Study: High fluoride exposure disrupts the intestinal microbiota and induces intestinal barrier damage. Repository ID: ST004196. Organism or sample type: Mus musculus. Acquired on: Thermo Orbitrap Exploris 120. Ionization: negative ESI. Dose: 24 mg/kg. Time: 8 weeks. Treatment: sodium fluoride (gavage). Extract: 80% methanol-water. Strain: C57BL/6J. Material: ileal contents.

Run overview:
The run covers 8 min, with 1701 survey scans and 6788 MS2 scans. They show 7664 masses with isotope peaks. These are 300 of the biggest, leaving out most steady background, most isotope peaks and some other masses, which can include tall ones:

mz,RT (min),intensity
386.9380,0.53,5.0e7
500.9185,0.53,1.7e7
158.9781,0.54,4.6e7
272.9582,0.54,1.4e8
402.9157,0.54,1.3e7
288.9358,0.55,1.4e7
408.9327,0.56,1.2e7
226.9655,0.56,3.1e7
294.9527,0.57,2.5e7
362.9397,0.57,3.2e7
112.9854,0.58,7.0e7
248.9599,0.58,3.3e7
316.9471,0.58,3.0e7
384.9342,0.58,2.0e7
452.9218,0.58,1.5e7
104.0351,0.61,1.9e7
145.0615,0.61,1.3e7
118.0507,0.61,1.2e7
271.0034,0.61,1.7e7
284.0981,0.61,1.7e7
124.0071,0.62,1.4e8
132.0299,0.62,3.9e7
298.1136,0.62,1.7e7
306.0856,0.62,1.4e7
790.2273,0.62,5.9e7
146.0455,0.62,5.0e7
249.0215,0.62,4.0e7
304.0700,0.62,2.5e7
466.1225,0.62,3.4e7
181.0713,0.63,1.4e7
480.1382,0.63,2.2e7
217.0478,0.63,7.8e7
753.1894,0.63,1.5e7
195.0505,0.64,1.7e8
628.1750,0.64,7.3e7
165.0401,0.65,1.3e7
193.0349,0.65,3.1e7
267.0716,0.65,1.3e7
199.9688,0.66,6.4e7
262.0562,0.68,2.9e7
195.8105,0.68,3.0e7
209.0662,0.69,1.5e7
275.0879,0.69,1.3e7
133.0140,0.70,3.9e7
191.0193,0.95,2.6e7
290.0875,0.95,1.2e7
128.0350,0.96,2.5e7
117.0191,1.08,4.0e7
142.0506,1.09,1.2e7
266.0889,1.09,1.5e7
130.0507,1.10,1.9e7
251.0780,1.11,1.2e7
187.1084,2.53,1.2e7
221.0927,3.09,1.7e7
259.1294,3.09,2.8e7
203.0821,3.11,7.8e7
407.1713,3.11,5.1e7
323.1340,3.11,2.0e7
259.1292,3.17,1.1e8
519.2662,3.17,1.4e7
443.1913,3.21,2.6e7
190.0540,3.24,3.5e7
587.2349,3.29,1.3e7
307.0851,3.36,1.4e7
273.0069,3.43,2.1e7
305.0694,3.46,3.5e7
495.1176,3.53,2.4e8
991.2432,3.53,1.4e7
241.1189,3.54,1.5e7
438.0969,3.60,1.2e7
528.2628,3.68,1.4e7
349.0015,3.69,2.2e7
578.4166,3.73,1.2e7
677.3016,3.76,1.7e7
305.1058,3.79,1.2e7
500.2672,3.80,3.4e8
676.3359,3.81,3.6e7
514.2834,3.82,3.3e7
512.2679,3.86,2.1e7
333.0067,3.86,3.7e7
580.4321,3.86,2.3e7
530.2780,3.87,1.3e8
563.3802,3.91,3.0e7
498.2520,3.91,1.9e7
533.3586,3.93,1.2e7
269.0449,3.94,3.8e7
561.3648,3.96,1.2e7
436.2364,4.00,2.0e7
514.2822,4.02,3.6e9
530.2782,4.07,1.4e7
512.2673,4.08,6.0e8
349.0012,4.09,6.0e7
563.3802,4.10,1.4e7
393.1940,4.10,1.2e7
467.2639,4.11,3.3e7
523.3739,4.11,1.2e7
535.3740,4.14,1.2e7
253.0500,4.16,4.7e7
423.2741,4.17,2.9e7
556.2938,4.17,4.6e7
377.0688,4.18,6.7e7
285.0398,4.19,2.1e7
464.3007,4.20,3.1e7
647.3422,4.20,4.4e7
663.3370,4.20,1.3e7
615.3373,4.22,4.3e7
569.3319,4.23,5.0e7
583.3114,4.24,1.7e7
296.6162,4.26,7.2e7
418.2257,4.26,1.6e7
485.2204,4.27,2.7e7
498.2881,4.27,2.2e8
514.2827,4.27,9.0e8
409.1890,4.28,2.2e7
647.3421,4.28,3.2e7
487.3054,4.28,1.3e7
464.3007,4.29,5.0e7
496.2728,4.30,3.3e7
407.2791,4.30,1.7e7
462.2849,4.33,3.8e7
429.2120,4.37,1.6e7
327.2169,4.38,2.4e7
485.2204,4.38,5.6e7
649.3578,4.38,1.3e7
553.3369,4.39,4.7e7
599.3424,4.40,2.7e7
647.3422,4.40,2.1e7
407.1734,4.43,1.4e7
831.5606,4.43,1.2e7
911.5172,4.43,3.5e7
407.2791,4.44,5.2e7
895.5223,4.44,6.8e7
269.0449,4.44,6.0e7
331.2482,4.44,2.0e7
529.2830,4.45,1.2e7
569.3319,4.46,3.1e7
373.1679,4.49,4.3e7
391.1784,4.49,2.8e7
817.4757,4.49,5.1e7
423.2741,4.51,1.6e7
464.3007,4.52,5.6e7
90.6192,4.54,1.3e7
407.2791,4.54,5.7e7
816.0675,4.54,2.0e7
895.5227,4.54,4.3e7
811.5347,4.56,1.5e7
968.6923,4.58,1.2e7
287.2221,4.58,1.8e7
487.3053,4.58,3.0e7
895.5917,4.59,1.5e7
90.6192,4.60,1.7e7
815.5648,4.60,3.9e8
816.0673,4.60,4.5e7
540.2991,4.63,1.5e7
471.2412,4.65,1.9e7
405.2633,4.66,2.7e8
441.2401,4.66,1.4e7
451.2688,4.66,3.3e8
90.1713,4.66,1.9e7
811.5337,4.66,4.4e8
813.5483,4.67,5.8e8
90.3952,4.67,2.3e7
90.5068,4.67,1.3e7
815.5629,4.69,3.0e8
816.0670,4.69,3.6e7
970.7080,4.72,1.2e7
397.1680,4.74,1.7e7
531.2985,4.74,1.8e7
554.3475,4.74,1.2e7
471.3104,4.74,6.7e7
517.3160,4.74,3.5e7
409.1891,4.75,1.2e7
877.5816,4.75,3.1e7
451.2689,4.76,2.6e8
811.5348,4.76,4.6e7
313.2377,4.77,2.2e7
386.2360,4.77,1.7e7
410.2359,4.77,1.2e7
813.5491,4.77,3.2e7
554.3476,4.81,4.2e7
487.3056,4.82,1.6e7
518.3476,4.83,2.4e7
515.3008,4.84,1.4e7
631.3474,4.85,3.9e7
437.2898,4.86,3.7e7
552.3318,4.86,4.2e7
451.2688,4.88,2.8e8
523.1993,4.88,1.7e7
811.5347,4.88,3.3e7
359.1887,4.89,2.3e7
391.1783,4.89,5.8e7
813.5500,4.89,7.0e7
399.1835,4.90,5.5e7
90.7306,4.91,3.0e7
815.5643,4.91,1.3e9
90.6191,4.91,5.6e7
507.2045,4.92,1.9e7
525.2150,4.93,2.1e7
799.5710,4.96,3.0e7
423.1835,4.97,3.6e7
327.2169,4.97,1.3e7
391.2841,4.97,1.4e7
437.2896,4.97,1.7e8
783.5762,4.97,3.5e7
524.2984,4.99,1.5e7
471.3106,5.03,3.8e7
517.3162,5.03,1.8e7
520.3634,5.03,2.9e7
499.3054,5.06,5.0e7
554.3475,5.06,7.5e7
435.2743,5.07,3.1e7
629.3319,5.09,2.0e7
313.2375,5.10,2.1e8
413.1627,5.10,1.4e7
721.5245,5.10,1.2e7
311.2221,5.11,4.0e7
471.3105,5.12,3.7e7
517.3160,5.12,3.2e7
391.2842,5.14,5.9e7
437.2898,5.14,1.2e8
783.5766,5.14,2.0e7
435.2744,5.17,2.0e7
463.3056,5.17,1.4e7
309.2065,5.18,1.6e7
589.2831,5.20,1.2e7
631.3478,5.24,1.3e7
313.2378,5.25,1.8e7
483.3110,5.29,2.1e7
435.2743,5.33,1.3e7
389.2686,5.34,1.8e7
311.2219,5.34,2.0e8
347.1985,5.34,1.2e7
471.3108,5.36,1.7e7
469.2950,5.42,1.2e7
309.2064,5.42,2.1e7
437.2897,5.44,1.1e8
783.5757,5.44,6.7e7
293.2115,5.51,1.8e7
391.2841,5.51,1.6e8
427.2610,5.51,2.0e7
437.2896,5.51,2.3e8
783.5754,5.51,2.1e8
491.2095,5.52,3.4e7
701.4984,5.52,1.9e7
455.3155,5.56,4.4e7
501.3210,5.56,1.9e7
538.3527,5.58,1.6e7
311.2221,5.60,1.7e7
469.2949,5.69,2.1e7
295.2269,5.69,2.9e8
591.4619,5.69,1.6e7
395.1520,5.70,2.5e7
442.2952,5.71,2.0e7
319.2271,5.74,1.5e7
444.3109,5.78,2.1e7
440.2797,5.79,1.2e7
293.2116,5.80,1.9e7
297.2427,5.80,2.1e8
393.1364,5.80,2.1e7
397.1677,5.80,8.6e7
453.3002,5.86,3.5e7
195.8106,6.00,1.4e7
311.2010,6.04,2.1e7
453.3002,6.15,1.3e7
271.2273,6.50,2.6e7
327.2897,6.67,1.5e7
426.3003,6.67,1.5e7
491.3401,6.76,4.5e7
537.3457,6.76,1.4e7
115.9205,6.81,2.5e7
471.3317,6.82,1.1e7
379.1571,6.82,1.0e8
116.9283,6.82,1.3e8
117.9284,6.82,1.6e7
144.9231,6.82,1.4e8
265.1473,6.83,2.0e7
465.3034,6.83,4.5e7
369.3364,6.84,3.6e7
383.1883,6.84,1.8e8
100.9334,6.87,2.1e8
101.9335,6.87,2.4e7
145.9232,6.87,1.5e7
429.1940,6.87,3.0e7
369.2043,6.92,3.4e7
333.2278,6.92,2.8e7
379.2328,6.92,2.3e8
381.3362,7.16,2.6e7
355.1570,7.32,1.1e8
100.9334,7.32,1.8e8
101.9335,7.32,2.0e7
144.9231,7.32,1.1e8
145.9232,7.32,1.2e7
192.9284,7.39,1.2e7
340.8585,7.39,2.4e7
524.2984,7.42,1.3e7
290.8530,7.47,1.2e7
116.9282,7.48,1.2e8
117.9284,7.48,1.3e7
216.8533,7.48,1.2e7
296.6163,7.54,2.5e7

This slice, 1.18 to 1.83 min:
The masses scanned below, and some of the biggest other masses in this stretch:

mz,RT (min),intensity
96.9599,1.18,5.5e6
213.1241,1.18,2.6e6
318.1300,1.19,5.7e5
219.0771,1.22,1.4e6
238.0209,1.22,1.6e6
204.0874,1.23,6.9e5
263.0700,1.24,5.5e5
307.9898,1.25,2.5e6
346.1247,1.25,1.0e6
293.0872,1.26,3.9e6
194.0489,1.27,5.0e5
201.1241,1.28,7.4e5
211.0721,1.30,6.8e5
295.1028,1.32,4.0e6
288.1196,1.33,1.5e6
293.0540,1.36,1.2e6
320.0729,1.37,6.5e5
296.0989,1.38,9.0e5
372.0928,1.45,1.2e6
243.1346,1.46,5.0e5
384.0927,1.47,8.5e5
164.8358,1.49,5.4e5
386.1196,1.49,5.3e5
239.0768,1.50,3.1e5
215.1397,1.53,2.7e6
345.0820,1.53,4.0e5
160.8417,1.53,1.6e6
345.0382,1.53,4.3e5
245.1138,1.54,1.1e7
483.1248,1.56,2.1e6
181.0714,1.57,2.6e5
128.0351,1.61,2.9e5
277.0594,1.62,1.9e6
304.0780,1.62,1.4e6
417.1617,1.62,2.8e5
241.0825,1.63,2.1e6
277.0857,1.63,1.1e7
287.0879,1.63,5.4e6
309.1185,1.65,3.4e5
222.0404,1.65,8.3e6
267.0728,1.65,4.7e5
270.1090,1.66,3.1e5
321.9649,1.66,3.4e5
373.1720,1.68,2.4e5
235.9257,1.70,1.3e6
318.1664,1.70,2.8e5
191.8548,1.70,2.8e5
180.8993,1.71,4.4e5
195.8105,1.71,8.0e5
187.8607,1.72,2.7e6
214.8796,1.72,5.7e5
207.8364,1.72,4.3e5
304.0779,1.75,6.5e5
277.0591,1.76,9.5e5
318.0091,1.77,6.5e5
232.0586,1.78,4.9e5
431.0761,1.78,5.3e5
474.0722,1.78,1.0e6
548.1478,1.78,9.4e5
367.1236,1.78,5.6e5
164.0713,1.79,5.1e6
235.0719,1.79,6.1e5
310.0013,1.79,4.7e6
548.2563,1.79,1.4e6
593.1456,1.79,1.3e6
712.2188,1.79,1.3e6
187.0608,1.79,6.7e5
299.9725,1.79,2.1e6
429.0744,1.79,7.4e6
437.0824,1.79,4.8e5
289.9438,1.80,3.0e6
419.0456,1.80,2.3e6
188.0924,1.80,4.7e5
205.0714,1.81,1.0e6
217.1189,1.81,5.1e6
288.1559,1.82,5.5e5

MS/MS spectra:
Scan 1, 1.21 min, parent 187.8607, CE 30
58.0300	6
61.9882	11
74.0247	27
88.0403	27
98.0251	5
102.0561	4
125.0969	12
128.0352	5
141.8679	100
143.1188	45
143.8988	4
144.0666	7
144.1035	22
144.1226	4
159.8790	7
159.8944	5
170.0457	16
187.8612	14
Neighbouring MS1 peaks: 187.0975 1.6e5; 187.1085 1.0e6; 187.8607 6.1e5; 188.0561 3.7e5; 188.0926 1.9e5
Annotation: Likely inorganic or metal-containing ion. This scan alone may not settle the call. (p = 0.78) The spectrum may be mixed.

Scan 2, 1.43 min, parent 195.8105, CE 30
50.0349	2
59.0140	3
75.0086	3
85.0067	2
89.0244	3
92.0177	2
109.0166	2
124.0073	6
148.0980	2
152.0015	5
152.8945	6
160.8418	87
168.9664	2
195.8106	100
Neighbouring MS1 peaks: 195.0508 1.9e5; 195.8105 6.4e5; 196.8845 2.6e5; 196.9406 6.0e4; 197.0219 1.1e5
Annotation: Likely inorganic or metal-containing ion. (p = 0.80)

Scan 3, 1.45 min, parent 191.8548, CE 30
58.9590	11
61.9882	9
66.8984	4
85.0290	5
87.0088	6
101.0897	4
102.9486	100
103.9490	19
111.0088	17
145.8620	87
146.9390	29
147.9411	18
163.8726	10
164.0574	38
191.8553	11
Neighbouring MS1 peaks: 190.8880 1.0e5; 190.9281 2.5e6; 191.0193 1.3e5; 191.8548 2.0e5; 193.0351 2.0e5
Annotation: Likely inorganic or metal-containing ion. (p = 0.80)

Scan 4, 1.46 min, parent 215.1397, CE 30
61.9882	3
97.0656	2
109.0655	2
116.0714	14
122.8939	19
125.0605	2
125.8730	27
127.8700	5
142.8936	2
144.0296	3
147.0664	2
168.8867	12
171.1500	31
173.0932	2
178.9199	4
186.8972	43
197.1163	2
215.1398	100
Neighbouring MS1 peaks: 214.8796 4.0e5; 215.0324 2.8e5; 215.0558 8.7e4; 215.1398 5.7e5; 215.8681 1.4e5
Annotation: Composition C10H19N2O3-; not identified further. The spectrum may be mixed.

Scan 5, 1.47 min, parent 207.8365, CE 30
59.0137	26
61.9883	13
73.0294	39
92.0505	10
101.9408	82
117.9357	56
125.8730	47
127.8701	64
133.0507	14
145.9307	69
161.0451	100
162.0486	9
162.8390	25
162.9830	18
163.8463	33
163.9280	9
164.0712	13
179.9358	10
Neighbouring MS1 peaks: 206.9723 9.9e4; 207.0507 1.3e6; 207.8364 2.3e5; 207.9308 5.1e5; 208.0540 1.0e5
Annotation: Likely inorganic or metal-containing ion. (p = 0.80) The spectrum may be mixed.

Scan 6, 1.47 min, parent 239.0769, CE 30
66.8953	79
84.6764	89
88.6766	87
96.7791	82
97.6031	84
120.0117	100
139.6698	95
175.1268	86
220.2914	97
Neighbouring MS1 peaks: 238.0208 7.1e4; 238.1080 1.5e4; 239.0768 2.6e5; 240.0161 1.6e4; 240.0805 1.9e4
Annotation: Tentative composition C8H15O8-. Some main peaks are unassigned, so the spectrum may be mixed.

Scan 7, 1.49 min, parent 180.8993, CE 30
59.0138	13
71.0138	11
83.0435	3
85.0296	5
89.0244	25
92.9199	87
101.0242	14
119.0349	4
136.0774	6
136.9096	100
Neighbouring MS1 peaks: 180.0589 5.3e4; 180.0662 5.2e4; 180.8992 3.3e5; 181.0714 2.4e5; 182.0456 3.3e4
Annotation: Likely inorganic or metal-containing ion. (p = 0.80)

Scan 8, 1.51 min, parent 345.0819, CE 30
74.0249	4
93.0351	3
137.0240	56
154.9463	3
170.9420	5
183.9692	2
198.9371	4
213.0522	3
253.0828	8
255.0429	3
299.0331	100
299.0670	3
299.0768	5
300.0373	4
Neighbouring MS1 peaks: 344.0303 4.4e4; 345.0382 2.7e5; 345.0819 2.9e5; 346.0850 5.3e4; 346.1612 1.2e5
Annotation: Tentative composition C14H17O10-. Another ion of the same compound would help confirm this. Some main peaks are unassigned, so the spectrum may be mixed. The spectrum may be mixed.

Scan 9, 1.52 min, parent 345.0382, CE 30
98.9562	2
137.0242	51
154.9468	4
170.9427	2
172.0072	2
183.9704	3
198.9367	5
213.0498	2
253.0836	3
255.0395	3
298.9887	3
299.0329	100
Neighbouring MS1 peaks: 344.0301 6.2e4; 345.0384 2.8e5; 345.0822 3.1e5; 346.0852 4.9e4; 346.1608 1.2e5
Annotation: Mass differences fit CH2O2 to 299.0329. Tentative formulas, best first: C12H13N2O8S- 0.29. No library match. The spectrum may be mixed.

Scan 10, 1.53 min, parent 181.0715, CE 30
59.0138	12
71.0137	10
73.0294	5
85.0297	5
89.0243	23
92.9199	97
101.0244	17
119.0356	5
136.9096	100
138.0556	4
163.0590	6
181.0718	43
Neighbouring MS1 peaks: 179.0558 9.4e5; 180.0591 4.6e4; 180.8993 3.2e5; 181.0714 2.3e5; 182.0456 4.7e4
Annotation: Composition C6H13O6-; not identified further. This scan alone may not settle the call. Some main peaks are unassigned, so the spectrum may be mixed. The spectrum may be mixed.

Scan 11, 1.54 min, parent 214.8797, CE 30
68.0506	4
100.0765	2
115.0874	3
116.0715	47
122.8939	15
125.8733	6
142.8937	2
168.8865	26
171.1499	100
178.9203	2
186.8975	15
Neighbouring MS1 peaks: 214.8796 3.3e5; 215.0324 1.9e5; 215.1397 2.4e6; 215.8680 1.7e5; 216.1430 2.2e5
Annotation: Likely inorganic or metal-containing ion. (p = 0.80) The spectrum may be mixed.

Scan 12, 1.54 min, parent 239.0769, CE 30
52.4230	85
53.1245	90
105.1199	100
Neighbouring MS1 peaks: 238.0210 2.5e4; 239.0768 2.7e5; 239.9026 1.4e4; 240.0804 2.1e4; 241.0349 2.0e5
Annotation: Tentative composition C8H15O8-. This scan alone may not settle the call. Some main peaks are unassigned, so the spectrum may be mixed.

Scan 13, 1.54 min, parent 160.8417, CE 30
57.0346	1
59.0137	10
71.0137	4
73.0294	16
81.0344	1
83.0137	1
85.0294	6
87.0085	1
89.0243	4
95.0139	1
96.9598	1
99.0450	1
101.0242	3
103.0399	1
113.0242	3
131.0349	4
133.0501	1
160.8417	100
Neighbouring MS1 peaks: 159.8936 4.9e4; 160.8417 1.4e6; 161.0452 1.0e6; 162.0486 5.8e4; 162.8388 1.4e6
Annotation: Formula: undetermined. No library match.

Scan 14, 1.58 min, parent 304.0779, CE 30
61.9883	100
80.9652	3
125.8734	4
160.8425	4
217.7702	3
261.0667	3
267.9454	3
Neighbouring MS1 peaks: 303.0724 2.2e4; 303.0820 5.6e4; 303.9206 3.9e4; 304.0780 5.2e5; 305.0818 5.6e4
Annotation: Tentative formulas, best first: C10H14N3O8- 0.62. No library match.

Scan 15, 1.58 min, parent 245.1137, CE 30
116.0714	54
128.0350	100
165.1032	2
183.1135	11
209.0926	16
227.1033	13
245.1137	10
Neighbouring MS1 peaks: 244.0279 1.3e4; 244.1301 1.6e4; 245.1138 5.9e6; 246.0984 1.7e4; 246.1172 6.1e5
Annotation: Composition C10H17N2O5-; not identified further. (p = 1.00).
Fragment ions: 245.1137 C10H17N2O5- (precursor); 227.1033 C10H15N2O4- loss of H2O; 209.0926 C10H13N2O3- loss of 2 H2O; 183.1135 C9H15N2O2- loss of CH2O3; 128.0350 C5H6NO3- loss of C5H11NO2; 116.0714 C5H10NO2- loss of C5H7NO3

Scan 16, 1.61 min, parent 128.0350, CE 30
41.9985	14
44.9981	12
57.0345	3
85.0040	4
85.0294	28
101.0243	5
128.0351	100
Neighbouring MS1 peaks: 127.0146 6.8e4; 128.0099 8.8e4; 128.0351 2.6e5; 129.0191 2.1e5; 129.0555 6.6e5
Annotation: Composition C5H6NO3-; not identified further. May be an in-source fragment. (p = 1.00).
Fragment ions: 128.0351 C5H6NO3- (precursor); 101.0243 C4H5O3- loss of HCN; 85.0294 C4H5O2- loss of HNCO; 57.0345 C3H5O- loss of C2HNO2; 44.9981 CHO2- loss of C4H5NO; 41.9985 CNO- loss of C4H6O2

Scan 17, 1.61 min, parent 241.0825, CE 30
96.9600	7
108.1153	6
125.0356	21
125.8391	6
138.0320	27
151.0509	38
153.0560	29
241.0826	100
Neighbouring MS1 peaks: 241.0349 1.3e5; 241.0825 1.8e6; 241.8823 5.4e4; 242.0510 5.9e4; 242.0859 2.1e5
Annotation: Tentatively Thymidine, Cc1cn(C2CC(O)C(CO)O2)c(=O)[nH]c1=O (C10H14N2O5, [M-H]-). (p = 0.60).
Ranked candidates for C10H14N2O5 [M-H]-: Thymidine, Cc1cn(C2CC(O)C(CO)O2)c(=O)[nH]c1=O, p=0.60; CC=C1C(=O)NC(=O)N1C1CC(O)C(CO)O1, p=0.08; Cc1cn(C2CC(O)(CO)CO2)c(=O)[nH]c1=O, p=0.06; Cc1cn(C2OCC(O)C2CO)c(=O)nc1O, p=0.04; not listed, p=0.22
Fragment ions: 241.0826 C10H13N2O5- (precursor); 153.0560 C8H9O3- loss of C2H4N2O2; 151.0509 C7H7N2O2- loss of C3H6O3; 138.0320 C7H6O3-•; 125.0356 C5H5N2O2- loss of C5H8O3

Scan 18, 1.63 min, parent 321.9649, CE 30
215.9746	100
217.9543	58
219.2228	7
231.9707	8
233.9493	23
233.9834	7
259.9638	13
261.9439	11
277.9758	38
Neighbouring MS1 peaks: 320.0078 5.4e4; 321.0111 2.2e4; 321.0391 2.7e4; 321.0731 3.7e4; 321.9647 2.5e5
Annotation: Likely inorganic or metal-containing ion. (p = 0.80)

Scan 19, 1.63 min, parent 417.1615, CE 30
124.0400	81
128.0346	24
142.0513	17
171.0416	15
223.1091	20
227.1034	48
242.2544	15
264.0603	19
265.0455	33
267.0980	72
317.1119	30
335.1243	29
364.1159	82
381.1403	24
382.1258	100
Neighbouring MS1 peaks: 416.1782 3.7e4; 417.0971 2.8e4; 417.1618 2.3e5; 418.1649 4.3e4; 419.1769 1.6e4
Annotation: Mass differences fit 2 H2O to 381.1403. Small ions: 128.0346 C5H6NO3-, 124.0400 C6H6NO2-. Formula: undetermined. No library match.

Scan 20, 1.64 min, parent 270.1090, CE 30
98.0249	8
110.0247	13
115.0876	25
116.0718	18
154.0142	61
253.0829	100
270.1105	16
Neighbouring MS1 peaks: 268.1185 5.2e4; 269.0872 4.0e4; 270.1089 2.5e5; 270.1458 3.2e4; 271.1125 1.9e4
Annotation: Tentative composition C11H16N3O5-. (p = 0.83). Likely class: Carboxylic acids and derivatives. May be an in-source fragment.
Fragment ions: 270.1105 C11H16N3O5- (precursor); 253.0829 C11H13N2O5- loss of NH3; 154.0142 C6H4NO4- loss of C5H12N2O; 116.0718 C5H10NO2- loss of C6H6N2O3; 115.0876 C5H11N2O- loss of C6H5NO4; 110.0247 C5H4NO2- loss of C6H12N2O3; 98.0249 C4H4NO2- loss of C7H12N2O3

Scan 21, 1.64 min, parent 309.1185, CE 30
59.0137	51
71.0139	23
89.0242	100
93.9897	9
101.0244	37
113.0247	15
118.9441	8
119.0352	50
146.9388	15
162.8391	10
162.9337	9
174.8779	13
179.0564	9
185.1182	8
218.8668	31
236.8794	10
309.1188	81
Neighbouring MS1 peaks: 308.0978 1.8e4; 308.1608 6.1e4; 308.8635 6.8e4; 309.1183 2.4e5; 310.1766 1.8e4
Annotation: Composition C12H21O9-; not identified further. (p = 1.00).
Fragment ions: 309.1188 C12H21O9- (precursor); 185.1182 C10H17O3- loss of C2H4O6; 179.0564 C6H11O6- loss of C6H10O3; 119.0352 C4H7O4- loss of C8H14O5; 113.0247 C5H5O3- loss of C7H16O6; 101.0244 C4H5O3-; 89.0242 C3H5O3-; 71.0139 C3H3O2-; 59.0137 C2H3O2-

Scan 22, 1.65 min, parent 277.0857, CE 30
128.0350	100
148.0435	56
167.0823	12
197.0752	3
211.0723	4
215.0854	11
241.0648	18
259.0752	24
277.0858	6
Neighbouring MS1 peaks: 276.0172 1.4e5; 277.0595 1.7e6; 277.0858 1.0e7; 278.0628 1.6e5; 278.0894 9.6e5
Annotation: gamma-Glutamylmethionine, C10H18N2O5S, [M-H]-, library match (level 2). SMILES CSCCC(NC(=O)CCC(N)C(=O)O)C(=O)O.
Fragment ions: 277.0858 C10H17N2O5S- (precursor); 259.0752 C10H15N2O4S- loss of H2O; 241.0648 C10H13N2O3S- loss of 2 H2O; 215.0854 C9H15N2O2S- loss of CH2O3; 211.0723 C9H11N2O4-; 197.0752 C9H13N2OS- loss of CH4O4; 167.0823 C8H11N2O2- loss of C2H6O3S; 148.0435 C5H10NO2S- loss of C5H7NO3; 128.0350 C5H6NO3- loss of C5H11NO2S

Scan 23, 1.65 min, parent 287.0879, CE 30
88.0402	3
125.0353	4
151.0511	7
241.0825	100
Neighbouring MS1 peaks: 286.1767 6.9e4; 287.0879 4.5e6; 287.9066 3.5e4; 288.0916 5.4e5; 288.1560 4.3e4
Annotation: Elutes with scan 17, and together they fit one molecule, C10H14N2O5, as [M-H]- there and [M+HCOO]- here. The ion is then C11H15N2O7-.
Fragment ions: 241.0825 C10H13N2O5- loss of CH2O2; 151.0511 C7H7N2O2- loss of C4H8O5; 125.0353 C5H5N2O2- loss of C6H10O5

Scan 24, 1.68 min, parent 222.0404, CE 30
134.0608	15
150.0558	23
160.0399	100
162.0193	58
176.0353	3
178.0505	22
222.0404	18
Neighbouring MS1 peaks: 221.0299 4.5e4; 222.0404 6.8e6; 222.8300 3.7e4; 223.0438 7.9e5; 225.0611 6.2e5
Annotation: Composition C10H8NO5-; not identified further. (p = 1.00).
Fragment ions: 222.0404 C10H8NO5- (precursor); 178.0505 C9H8NO3- loss of CO2; 160.0399 C9H6NO2- loss of CH2O3; 150.0558 C8H8NO2- loss of C2O3; 134.0608 C8H8NO- loss of C2O4

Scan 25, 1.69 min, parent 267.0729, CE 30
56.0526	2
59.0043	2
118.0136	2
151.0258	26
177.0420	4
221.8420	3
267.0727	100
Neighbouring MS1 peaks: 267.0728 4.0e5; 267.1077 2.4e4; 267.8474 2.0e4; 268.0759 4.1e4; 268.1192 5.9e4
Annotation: Likely formula C10H12N4O5 ([M-H]-, ion C10H11N4O5-). (p = 0.98).
Ranked candidates for C10H12N4O5 [M-H]-: O=c1[nH]c(=O)c2ncn(C3CC(O)C(CO)O3)c2[nH]1, p=0.15; xanthosine, O=c1nc(O)c2c(ncn2C2CC(O)C(CO)O2)[nH]1, p=0.05; O=c1[nH]c2ncn(C3CC(O)C(CO)O3)c(=O)c2[nH]1, p=0.05; not listed, p=0.75
Fragment ions: 267.0727 C10H11N4O5- (precursor); 177.0420 C7H5N4O2- loss of C3H6O3; 151.0258 C5H3N4O2- loss of C5H8O3; 118.0136 C3H4NO4- loss of C7H7N3O

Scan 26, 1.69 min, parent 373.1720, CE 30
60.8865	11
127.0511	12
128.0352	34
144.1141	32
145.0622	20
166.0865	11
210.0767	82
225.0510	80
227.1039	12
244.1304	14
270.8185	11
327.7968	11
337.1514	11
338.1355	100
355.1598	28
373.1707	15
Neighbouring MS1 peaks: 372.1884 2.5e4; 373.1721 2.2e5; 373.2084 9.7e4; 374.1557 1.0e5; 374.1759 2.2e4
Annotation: Likely formula C15H26N4O7 ([M-H]-, ion C15H25N4O7-). (p = 0.98).
Ranked candidates for C15H26N4O7 [M-H]-: Leu-Asp-Gln, CC(C)CC(N)C(=O)NC(CC(=O)O)C(=O)NC(CCC(N)=O)C(=O)O, p=0.06; Ile-Asp-Gln, CCC(C)C(N)C(=O)NC(CC(=O)O)C(=O)NC(CCC(N)=O)C(=O)O, p=0.05; not listed, p=0.89
Fragment ions: 373.1707 C15H25N4O7- (precursor); 338.1355 C15H20N3O6- loss of H2O + NH3; 337.1514 C15H21N4O5- loss of 2 H2O; 244.1304 C10H18N3O4- loss of C5H7NO3; 227.1039 C10H15N2O4- loss of C5H10N2O3; 225.0510 C9H9N2O5- loss of C6H16N2O2; 210.0767 C10H12NO4- loss of C5H13N3O3; 166.0865 C9H12NO2-; 145.0622 C5H9N2O3-; 144.1141 C6H14N3O-; 128.0352 C5H6NO3-; 127.0511 C5H7N2O2-

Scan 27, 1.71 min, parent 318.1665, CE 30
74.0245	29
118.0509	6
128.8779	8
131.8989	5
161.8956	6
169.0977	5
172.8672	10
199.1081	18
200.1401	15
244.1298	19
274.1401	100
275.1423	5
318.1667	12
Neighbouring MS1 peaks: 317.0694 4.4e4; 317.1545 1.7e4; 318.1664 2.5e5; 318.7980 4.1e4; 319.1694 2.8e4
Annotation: Composition C13H24N3O6-; not identified further. (p = 1.00).
Fragment ions: 318.1667 C13H24N3O6- (precursor); 274.1401 C11H20N3O5- loss of C2H4O; 244.1298 C10H18N3O4- loss of C3H6O2; 200.1401 C9H18N3O2- loss of C4H6O4; 199.1081 C9H15N2O3- loss of C4H9NO3; 169.0977 C8H13N2O2- loss of C5H11NO4; 118.0509 C4H8NO3-; 74.0245 C2H4NO2-

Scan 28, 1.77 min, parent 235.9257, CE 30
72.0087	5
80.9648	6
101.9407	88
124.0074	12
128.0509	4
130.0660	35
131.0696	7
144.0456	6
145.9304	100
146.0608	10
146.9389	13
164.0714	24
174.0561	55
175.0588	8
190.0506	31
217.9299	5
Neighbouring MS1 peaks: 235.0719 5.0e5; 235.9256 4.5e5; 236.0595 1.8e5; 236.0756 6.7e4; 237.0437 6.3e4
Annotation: Likely metal adduct ion. (p = 0.50)

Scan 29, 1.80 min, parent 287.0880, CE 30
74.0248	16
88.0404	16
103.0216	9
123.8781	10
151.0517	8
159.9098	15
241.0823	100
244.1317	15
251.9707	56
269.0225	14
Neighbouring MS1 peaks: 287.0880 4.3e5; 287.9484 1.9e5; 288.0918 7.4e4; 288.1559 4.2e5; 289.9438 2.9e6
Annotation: Appears at about the same time as scan 17, and together they fit one molecule, C10H14N2O5, as [M-H]- there and [M+HCOO]- here. The ion is then C11H15N2O7-.
Fragment ions: 241.0823 C10H13N2O5- loss of CH2O2; 151.0517 C7H7N2O2- loss of C4H8O5; 88.0404 C3H6NO2- loss of C8H9NO5; 74.0248 C2H4NO2-

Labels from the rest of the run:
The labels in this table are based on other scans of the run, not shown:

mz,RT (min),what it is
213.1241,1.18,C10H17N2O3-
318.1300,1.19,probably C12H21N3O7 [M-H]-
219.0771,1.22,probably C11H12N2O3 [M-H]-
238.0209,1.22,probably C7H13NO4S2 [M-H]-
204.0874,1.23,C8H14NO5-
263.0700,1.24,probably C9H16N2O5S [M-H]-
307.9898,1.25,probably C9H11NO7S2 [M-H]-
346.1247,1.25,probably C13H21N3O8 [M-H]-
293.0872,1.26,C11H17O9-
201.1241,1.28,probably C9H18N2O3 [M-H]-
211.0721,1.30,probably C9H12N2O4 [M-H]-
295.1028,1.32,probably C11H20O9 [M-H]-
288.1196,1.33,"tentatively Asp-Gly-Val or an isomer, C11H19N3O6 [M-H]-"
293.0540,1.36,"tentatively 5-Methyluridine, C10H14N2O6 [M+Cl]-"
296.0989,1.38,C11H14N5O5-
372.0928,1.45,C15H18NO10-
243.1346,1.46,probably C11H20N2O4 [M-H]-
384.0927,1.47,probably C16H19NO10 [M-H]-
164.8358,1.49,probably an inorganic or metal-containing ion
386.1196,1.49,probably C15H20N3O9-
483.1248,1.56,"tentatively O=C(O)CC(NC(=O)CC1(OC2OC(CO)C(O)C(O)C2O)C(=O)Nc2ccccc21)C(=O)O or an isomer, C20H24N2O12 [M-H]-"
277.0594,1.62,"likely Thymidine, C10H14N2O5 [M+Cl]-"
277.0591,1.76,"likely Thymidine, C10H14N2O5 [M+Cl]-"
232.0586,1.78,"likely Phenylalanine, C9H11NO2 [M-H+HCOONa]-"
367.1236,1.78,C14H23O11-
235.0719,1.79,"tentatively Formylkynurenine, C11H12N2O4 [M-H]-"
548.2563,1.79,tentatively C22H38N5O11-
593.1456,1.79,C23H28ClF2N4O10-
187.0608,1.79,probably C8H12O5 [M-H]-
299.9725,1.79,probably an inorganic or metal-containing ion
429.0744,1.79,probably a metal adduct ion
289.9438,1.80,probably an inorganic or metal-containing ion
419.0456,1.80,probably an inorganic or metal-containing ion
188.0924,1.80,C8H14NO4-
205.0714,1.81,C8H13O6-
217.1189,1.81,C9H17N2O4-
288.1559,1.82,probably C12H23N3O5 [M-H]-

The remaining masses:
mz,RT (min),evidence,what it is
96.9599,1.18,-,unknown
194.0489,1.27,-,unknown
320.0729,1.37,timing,probably [M+NO3]- of the molecule that gives 293.0540 (tentatively 5-Methyluridine)
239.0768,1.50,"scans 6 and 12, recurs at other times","tentatively C8H15O8- (the spectrum may be mixed) (perhaps background, or a peak's tail)"
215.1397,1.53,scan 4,probably C10H19N2O3- (the spectrum may be mixed)
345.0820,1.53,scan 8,tentatively C14H17O10- (the spectrum may be mixed)
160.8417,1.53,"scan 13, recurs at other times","unknown (perhaps background, or a peak's tail)"
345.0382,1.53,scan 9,unknown
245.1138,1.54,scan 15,C10H17N2O5-
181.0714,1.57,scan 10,probably C6H13O6- (the spectrum may be mixed)
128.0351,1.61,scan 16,C5H6NO3-
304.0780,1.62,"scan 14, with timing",probably [M+NO3]- of the molecule that gives 277.0594 (likely Thymidine)
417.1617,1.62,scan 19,unknown
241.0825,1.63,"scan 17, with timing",probably [M-H]- of the molecule that gives 277.0594 (likely Thymidine)
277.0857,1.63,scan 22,"putatively gamma-Glutamylmethionine, C10H18N2O5S [M-H]-"
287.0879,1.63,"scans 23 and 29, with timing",probably [M+HCOO]- of the molecule that gives 277.0594 (likely Thymidine)
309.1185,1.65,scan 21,C12H21O9-
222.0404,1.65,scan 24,C10H8NO5-
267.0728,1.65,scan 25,probably C10H12N4O5 [M-H]-
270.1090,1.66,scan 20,tentatively C11H16N3O5-
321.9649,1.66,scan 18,probably an inorganic or metal-containing ion
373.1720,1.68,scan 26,probably C15H26N4O7 [M-H]-
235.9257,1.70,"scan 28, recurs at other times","probably a metal adduct ion (perhaps background, or a peak's tail)"
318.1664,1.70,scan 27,C13H24N3O6-
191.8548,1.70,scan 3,probably an inorganic or metal-containing ion
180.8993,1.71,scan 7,probably an inorganic or metal-containing ion
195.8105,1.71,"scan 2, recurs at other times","probably an inorganic or metal-containing ion (perhaps background, or a peak's tail)"
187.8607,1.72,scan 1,probably an inorganic or metal-containing ion
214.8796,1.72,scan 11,probably an inorganic or metal-containing ion
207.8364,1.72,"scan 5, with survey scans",probably an isotope peak of 205.8394
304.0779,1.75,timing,probably [M+NO3]- of the molecule that gives 277.0591 (likely Thymidine)
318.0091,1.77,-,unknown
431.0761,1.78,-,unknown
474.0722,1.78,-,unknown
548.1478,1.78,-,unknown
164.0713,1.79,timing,probably [M-H]- of the molecule that gives 232.0586 (likely Phenylalanine)
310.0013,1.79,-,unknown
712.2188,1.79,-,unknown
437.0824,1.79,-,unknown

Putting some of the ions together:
- At 1.36 min, 2 masses probably come from one molecule, tentatively 5-Methyluridine (C10H14N2O6): 293.0540 [M+Cl]- and 320.0729 [M+NO3]-.
- At 1.62 min, 4 masses probably come from one molecule, likely Thymidine (C10H14N2O5): 277.0594 [M+Cl]-, 241.0825 [M-H]-, 287.0879 [M+HCOO]- and 304.0780 [M+NO3]-.
- At 1.76 min, 2 masses probably come from one molecule, likely Thymidine (C10H14N2O5): 277.0591 [M+Cl]- and 304.0779 [M+NO3]-.
- At 1.78 min, 2 masses probably come from one molecule, likely Phenylalanine (C9H11NO2): 232.0586 [M-H+HCOONa]- and 164.0713 [M-H]-.